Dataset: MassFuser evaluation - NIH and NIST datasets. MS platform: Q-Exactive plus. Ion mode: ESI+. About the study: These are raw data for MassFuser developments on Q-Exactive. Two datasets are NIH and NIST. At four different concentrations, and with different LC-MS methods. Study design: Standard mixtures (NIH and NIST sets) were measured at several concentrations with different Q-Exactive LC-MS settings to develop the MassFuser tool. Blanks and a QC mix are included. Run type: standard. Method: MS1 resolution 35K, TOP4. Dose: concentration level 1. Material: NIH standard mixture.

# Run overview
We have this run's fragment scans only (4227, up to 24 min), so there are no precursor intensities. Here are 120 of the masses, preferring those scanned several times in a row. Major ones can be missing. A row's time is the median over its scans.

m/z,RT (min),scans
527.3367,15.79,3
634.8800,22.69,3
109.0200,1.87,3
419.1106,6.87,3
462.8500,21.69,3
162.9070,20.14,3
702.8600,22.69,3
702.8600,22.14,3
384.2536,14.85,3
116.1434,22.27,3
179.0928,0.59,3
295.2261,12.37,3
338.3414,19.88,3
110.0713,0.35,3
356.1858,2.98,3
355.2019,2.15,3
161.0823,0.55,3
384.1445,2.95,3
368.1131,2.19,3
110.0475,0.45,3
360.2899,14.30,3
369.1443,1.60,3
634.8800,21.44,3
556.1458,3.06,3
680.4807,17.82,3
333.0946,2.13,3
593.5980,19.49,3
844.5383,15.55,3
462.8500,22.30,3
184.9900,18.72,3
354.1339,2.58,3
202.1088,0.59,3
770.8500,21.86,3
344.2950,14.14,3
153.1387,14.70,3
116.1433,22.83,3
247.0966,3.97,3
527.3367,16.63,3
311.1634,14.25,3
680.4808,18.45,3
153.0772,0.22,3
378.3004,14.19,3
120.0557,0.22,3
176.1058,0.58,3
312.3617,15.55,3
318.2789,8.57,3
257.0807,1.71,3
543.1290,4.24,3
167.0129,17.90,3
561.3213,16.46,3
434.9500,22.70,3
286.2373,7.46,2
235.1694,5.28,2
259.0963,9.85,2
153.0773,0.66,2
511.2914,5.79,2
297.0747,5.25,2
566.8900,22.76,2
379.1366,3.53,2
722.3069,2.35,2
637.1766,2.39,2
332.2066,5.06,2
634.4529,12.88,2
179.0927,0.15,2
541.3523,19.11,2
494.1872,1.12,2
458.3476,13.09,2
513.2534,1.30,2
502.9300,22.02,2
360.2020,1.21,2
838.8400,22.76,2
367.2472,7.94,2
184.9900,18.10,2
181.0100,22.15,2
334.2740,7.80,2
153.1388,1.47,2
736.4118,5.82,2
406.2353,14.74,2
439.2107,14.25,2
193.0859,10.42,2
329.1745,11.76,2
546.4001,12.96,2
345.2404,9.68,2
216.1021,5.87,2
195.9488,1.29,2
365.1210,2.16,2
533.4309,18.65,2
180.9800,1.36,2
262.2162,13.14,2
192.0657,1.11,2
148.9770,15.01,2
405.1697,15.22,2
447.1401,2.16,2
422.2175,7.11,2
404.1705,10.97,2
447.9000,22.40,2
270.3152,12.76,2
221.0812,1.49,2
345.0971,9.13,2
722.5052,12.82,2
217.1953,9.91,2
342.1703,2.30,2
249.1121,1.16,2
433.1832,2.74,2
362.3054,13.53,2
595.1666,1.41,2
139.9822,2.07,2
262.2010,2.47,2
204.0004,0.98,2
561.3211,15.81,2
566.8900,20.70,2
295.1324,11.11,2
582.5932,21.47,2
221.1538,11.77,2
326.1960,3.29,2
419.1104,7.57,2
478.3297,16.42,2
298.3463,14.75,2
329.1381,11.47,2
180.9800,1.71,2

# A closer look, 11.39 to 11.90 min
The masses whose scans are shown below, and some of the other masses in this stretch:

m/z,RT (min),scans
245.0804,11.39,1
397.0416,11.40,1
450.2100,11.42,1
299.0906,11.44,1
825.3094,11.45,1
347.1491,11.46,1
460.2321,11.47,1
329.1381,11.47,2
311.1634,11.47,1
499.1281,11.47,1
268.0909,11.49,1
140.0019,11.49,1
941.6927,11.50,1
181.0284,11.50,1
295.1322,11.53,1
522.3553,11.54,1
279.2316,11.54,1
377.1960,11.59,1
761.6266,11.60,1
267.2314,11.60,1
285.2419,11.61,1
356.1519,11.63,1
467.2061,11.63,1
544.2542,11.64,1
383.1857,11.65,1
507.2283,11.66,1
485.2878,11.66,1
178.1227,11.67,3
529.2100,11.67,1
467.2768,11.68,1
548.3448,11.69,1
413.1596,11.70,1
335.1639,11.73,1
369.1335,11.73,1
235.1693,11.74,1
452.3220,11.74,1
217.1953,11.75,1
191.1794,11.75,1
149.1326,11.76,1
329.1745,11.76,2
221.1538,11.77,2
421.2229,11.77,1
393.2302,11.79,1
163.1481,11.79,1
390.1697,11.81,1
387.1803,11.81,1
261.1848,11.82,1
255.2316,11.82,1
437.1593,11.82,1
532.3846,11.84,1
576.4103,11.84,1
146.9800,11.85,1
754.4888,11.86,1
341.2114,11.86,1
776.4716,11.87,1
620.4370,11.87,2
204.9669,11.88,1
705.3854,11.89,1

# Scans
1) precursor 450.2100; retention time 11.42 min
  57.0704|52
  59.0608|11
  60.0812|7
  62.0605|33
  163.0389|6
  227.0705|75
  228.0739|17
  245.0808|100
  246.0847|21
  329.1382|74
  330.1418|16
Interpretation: Fragments with one fitting formula: 62.0605 C2H8NO+, 60.0812 C3H10N+, 59.0608 C2H7N2+, 57.0704 C4H9+.

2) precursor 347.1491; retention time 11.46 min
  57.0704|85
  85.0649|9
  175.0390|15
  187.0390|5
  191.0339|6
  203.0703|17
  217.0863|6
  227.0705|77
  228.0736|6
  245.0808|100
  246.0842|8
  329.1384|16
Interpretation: The ion is C19H23O6+. Estimated probability 1.00. Class: Coumarins and derivatives.

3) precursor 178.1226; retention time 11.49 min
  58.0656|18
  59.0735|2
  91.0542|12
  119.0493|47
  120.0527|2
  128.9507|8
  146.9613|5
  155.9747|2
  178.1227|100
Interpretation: Assigned product ions: 119.0493 C8H7O+, 91.0542 C7H7+, 58.0656 C3H8N+. The ion is C11H16NO+. Estimated probability 1.00.
Possible structures for C11H16NO [M]+ (probability): (3-formylphenyl)methyl-trimethylazanium, C[N+](C)(C)Cc1cccc(C=O)c1, p=0.34; (2-formylphenyl)methyl-trimethylazanium, C[N+](C)(C)Cc1ccccc1C=O, p=0.27; trimethyl(phenacyl)azanium, C[N+](C)(C)CC(=O)c1ccccc1, p=0.16; (4-formylphenyl)methyl-trimethylazanium, C[N+](C)(C)Cc1ccc(C=O)cc1, p=0.04; not listed, p=0.19

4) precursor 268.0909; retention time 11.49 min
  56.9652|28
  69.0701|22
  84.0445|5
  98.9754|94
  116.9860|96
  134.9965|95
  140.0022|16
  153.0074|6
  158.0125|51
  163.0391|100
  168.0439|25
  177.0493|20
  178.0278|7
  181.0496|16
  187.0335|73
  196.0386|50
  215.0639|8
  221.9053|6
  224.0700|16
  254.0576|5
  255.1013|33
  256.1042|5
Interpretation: Fragments with one fitting formula: 84.0445 C4H6NO+.

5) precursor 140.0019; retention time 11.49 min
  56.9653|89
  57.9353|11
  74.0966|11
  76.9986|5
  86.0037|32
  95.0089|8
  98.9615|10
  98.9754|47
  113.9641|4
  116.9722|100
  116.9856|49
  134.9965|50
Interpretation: Likely inorganic or metal-containing ion. Estimated probability 0.80.

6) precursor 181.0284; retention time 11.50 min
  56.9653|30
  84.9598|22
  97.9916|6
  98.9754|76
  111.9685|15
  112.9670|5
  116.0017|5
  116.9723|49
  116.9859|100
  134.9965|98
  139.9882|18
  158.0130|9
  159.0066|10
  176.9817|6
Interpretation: Likely inorganic or metal-containing ion. Estimated probability 0.80.

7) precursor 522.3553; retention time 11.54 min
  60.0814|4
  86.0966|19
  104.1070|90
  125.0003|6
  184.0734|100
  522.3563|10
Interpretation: [M+H]+ of LPC 18:1, C26H52NO7P (rule-based lipid annotation).

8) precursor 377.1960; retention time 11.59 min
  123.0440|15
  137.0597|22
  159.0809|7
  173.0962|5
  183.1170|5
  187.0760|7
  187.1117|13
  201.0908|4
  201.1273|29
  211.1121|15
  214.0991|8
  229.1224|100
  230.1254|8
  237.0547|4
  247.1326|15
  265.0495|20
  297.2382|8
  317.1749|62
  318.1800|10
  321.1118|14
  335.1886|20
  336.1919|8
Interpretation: Fragments: 317.1749 C19H25O4+, 229.1224 C15H17O2+, 201.1273 C14H17O+. Best ion formula, uncertain: C21H29O6+. Estimated probability 0.61.

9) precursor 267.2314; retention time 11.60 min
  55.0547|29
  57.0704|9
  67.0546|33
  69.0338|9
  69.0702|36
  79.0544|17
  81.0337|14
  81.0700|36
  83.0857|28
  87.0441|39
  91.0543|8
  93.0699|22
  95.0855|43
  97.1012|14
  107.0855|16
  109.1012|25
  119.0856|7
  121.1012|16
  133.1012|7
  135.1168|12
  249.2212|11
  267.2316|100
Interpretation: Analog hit: FA 18:1 | [M+H-H2O]+ | delta +1.9793 | +O -CH2. Ion formula C17H31O2+. The formula is firmer than the structure.

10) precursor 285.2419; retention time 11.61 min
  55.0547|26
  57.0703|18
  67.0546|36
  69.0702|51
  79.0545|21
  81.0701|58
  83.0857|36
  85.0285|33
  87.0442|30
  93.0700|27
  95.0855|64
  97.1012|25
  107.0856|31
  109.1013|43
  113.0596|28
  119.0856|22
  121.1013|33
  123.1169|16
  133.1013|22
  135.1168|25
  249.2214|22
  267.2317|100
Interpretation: Level 3: related to FA 18:2;O, with -C (-12.0000 Da). Ion C17H33O3+, neutral C17H32O3. The link is tentative.

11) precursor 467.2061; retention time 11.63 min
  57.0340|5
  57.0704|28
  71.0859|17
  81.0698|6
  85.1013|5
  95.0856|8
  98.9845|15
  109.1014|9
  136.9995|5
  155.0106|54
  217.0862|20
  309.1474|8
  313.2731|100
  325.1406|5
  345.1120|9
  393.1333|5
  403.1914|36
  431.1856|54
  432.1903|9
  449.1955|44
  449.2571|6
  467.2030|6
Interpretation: Losses from the precursor: H2O to 449.1955, 2 H2O to 431.1856, CH2O2 + H2O to 403.1914. Fragments with one fitting formula: 109.1014 C8H13+, 95.0856 C7H11+, 81.0698 C6H9+, 71.0859 C5H11+, 57.0704 C4H9+.

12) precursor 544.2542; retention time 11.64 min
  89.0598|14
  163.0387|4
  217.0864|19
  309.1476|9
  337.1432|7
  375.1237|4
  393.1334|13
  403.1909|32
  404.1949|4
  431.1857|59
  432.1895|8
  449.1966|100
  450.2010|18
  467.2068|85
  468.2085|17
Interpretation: Assigned ions: 467.2068 C27H31O7+, 449.1966 C27H29O6+, 431.1857 C27H27O5+. Likely formula C29H34O9 ([M+NH4]+, ion C29H38NO9+). Estimated probability 0.95.

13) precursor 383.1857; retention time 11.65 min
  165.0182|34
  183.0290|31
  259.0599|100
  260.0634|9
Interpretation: Best ion formula, uncertain: C23H27O5+. Estimated probability 0.76. Class: Benzene and substituted derivatives.

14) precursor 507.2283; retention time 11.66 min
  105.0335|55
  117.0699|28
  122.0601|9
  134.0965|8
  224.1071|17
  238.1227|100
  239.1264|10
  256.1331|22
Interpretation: Diagnostic: 105.0335 benzoyl. Neutral formula C32H30N2O4 ([M+H]+); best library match Asperphenamate, SMILES O=C(NC(COC(=O)C(Cc1ccccc1)NC(=O)c1ccccc1)Cc1ccccc1)c1ccccc1. Stereochemistry is not determined. Belongs to Organic acids and derivatives / Carboxylic acids and derivatives.

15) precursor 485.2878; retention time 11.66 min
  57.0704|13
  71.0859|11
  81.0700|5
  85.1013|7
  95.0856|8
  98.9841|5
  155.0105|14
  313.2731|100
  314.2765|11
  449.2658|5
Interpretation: Assigned ions: 313.2731 C19H37O3+, 155.0105 C3H8O5P+. [M+H]+ of C22H45O9P. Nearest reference: LPG 16:0; the fit is partial. Compound class: lysophosphatidylglycerol.

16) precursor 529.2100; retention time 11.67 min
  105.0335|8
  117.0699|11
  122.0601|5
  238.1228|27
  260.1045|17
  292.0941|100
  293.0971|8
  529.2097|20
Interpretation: Appears at about the same time as scan 14, and together they fit one molecule, C32H30N2O4, as [M+H]+ there and [M+Na]+ here. C32H30N2O4, seen as [M+Na]+. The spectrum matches Asperphenamate, O=C(NC(COC(=O)C(Cc1ccccc1)NC(=O)c1ccccc1)Cc1ccccc1)c1ccccc1 (MSI level 2). Compound class: Organic acids and derivatives > Carboxylic acids and derivatives.

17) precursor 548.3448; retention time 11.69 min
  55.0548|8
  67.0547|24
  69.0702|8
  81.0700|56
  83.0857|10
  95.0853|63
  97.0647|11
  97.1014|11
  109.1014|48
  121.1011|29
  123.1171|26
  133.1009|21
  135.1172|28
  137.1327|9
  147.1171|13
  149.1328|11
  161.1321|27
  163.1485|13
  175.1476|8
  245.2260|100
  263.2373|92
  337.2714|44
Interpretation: Likely formula C27H46O10 ([M+NH4]+, ion C27H50NO10+). Estimated probability 0.91. Class: Fatty Acyls.

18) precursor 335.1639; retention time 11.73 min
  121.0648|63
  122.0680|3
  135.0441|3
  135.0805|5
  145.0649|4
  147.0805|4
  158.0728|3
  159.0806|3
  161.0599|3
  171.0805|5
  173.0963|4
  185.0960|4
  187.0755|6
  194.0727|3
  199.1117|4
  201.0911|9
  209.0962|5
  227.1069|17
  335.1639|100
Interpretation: The ion is C22H23O3+. Estimated probability 1.00.

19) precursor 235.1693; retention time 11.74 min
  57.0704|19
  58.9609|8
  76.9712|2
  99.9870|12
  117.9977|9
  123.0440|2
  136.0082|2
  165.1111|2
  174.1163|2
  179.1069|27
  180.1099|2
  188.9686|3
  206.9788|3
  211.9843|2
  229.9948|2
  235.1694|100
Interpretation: Likely formula C15H22O2 ([M+H]+, ion C15H23O2+). Estimated probability 0.82.
Possible structures for C15H22O2 [M+H]+ (probability): 3,5-Ditert-butyl-4-hydroxybenzaldehyde, CC(C)(C)c1cc(C=O)cc(C(C)(C)C)c1O, p=0.34; Petasol, C=C(C)C1CC2(C)C(=CC1=O)CCC(O)C2C, p=0.23; 3,5-Di-tert-butylsalicylaldehyde, CC(C)(C)c1cc(C=O)c(O)c(C(C)(C)C)c1, p=0.05; not listed, p=0.38

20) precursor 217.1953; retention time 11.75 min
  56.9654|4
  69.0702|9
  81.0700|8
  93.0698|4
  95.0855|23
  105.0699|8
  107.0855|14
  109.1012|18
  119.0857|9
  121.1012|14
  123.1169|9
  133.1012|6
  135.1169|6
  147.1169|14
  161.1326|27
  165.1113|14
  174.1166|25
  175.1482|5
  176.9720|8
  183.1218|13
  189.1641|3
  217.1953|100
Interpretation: The ion is C16H25+. Estimated probability 1.00.

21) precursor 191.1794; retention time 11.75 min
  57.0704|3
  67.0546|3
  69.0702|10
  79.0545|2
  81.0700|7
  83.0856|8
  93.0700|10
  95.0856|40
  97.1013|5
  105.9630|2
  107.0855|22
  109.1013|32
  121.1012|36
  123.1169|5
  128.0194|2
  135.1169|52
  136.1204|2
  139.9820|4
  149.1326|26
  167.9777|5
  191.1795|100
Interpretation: The ion is C14H23+. Estimated probability 1.00.

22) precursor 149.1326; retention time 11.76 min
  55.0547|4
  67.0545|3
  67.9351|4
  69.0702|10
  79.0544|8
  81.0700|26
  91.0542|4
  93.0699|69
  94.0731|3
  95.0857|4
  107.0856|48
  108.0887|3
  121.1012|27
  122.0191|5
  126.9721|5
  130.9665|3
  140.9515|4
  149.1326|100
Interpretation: The ion is C11H17+. Estimated probability 1.00.

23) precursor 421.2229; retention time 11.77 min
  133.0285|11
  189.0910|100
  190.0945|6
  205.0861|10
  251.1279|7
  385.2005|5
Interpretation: Best ion formula, uncertain: C23H33O7+. A better scan would help confirm this. Estimated probability 0.68.

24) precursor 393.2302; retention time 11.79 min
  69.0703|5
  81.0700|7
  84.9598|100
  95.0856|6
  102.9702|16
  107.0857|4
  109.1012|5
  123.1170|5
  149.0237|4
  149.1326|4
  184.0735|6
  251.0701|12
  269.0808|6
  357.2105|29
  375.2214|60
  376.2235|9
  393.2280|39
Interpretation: Fragments with one fitting formula: 95.0856 C7H11+, 81.0700 C6H9+.

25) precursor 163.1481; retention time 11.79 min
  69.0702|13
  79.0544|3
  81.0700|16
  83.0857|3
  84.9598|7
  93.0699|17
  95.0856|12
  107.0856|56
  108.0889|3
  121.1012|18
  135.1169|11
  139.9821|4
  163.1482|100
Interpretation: Assigned product ions: 121.1012 C9H13+, 107.0856 C8H11+, 93.0699 C7H9+, 81.0700 C6H9+. The ion is C12H19+. Estimated probability 1.00.

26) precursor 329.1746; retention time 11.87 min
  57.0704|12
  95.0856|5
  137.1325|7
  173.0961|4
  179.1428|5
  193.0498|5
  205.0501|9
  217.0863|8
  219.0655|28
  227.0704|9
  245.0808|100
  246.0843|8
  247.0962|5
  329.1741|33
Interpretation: The ion is C20H25O4+. Estimated probability 1.00. Class: Coumarins and derivatives.

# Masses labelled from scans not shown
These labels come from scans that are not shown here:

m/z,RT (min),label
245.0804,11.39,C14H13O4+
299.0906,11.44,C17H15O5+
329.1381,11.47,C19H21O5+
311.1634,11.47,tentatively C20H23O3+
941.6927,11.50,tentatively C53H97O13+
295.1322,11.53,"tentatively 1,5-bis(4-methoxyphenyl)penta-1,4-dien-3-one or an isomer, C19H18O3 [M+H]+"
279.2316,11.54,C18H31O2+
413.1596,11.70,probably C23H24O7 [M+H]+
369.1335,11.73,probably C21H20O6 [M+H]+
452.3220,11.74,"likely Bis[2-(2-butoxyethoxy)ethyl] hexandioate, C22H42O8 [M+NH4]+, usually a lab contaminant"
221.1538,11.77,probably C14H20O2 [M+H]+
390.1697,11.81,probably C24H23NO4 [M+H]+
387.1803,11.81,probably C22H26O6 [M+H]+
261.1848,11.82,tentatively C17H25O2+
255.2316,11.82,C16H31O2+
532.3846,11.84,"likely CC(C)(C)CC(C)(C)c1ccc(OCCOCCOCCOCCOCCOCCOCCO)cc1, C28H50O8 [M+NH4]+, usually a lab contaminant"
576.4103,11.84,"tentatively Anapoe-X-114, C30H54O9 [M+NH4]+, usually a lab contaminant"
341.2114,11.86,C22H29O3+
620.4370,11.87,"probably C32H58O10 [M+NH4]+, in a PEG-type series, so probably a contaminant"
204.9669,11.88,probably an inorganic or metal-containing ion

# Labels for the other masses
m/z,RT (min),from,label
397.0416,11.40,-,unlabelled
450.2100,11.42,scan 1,unlabelled
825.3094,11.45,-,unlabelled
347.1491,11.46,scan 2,C19H23O6+
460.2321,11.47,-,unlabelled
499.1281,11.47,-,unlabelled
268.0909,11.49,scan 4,unlabelled
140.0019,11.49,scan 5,probably an inorganic or metal-containing ion
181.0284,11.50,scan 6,probably an inorganic or metal-containing ion
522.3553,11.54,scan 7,"LPC 18:1, C26H52NO7P [M+H]+"
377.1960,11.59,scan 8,tentatively C21H29O6+
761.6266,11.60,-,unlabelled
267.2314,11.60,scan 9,C17H31O2+
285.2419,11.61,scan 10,C17H33O3+
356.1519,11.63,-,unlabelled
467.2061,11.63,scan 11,unlabelled
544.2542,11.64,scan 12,probably C29H34O9 [M+NH4]+
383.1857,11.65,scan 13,tentatively C23H27O5+
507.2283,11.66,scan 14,"putatively Asperphenamate, C32H30N2O4 [M+H]+"
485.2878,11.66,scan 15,"tentatively LPG 16:0 or an isomer, C22H45O9P [M+H]+"
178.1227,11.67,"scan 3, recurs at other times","C11H16NO+ (perhaps background, or a peak's tail)"
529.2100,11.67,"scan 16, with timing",probably [M+Na]+ of the molecule that gives 507.2283 (putatively Asperphenamate)
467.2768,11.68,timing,probably [M+H-H2O]+ of the molecule that gives 485.2878 (tentatively LPG 16:0 or an isomer)
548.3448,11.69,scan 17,probably C27H46O10 [M+NH4]+
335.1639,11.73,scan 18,C22H23O3+
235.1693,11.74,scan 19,probably C15H22O2 [M+H]+
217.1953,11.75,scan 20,C16H25+
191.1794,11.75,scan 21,C14H23+
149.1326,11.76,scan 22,C11H17+
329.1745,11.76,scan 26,C20H25O4+
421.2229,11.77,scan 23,tentatively C23H33O7+
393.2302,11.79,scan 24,unlabelled
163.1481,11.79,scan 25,C12H19+
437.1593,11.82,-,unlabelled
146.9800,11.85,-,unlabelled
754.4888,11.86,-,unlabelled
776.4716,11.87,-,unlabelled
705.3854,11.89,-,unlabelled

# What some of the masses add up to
- At 11.66 min, 2 masses probably come from one molecule, putatively Asperphenamate (C32H30N2O4): 507.2283 [M+H]+ and 529.2100 [M+Na]+.
- At 11.66 min, 2 masses probably come from one molecule, tentatively LPG 16:0 or an isomer (C22H45O9P): 485.2878 [M+H]+ and 467.2768 [M+H-H2O]+.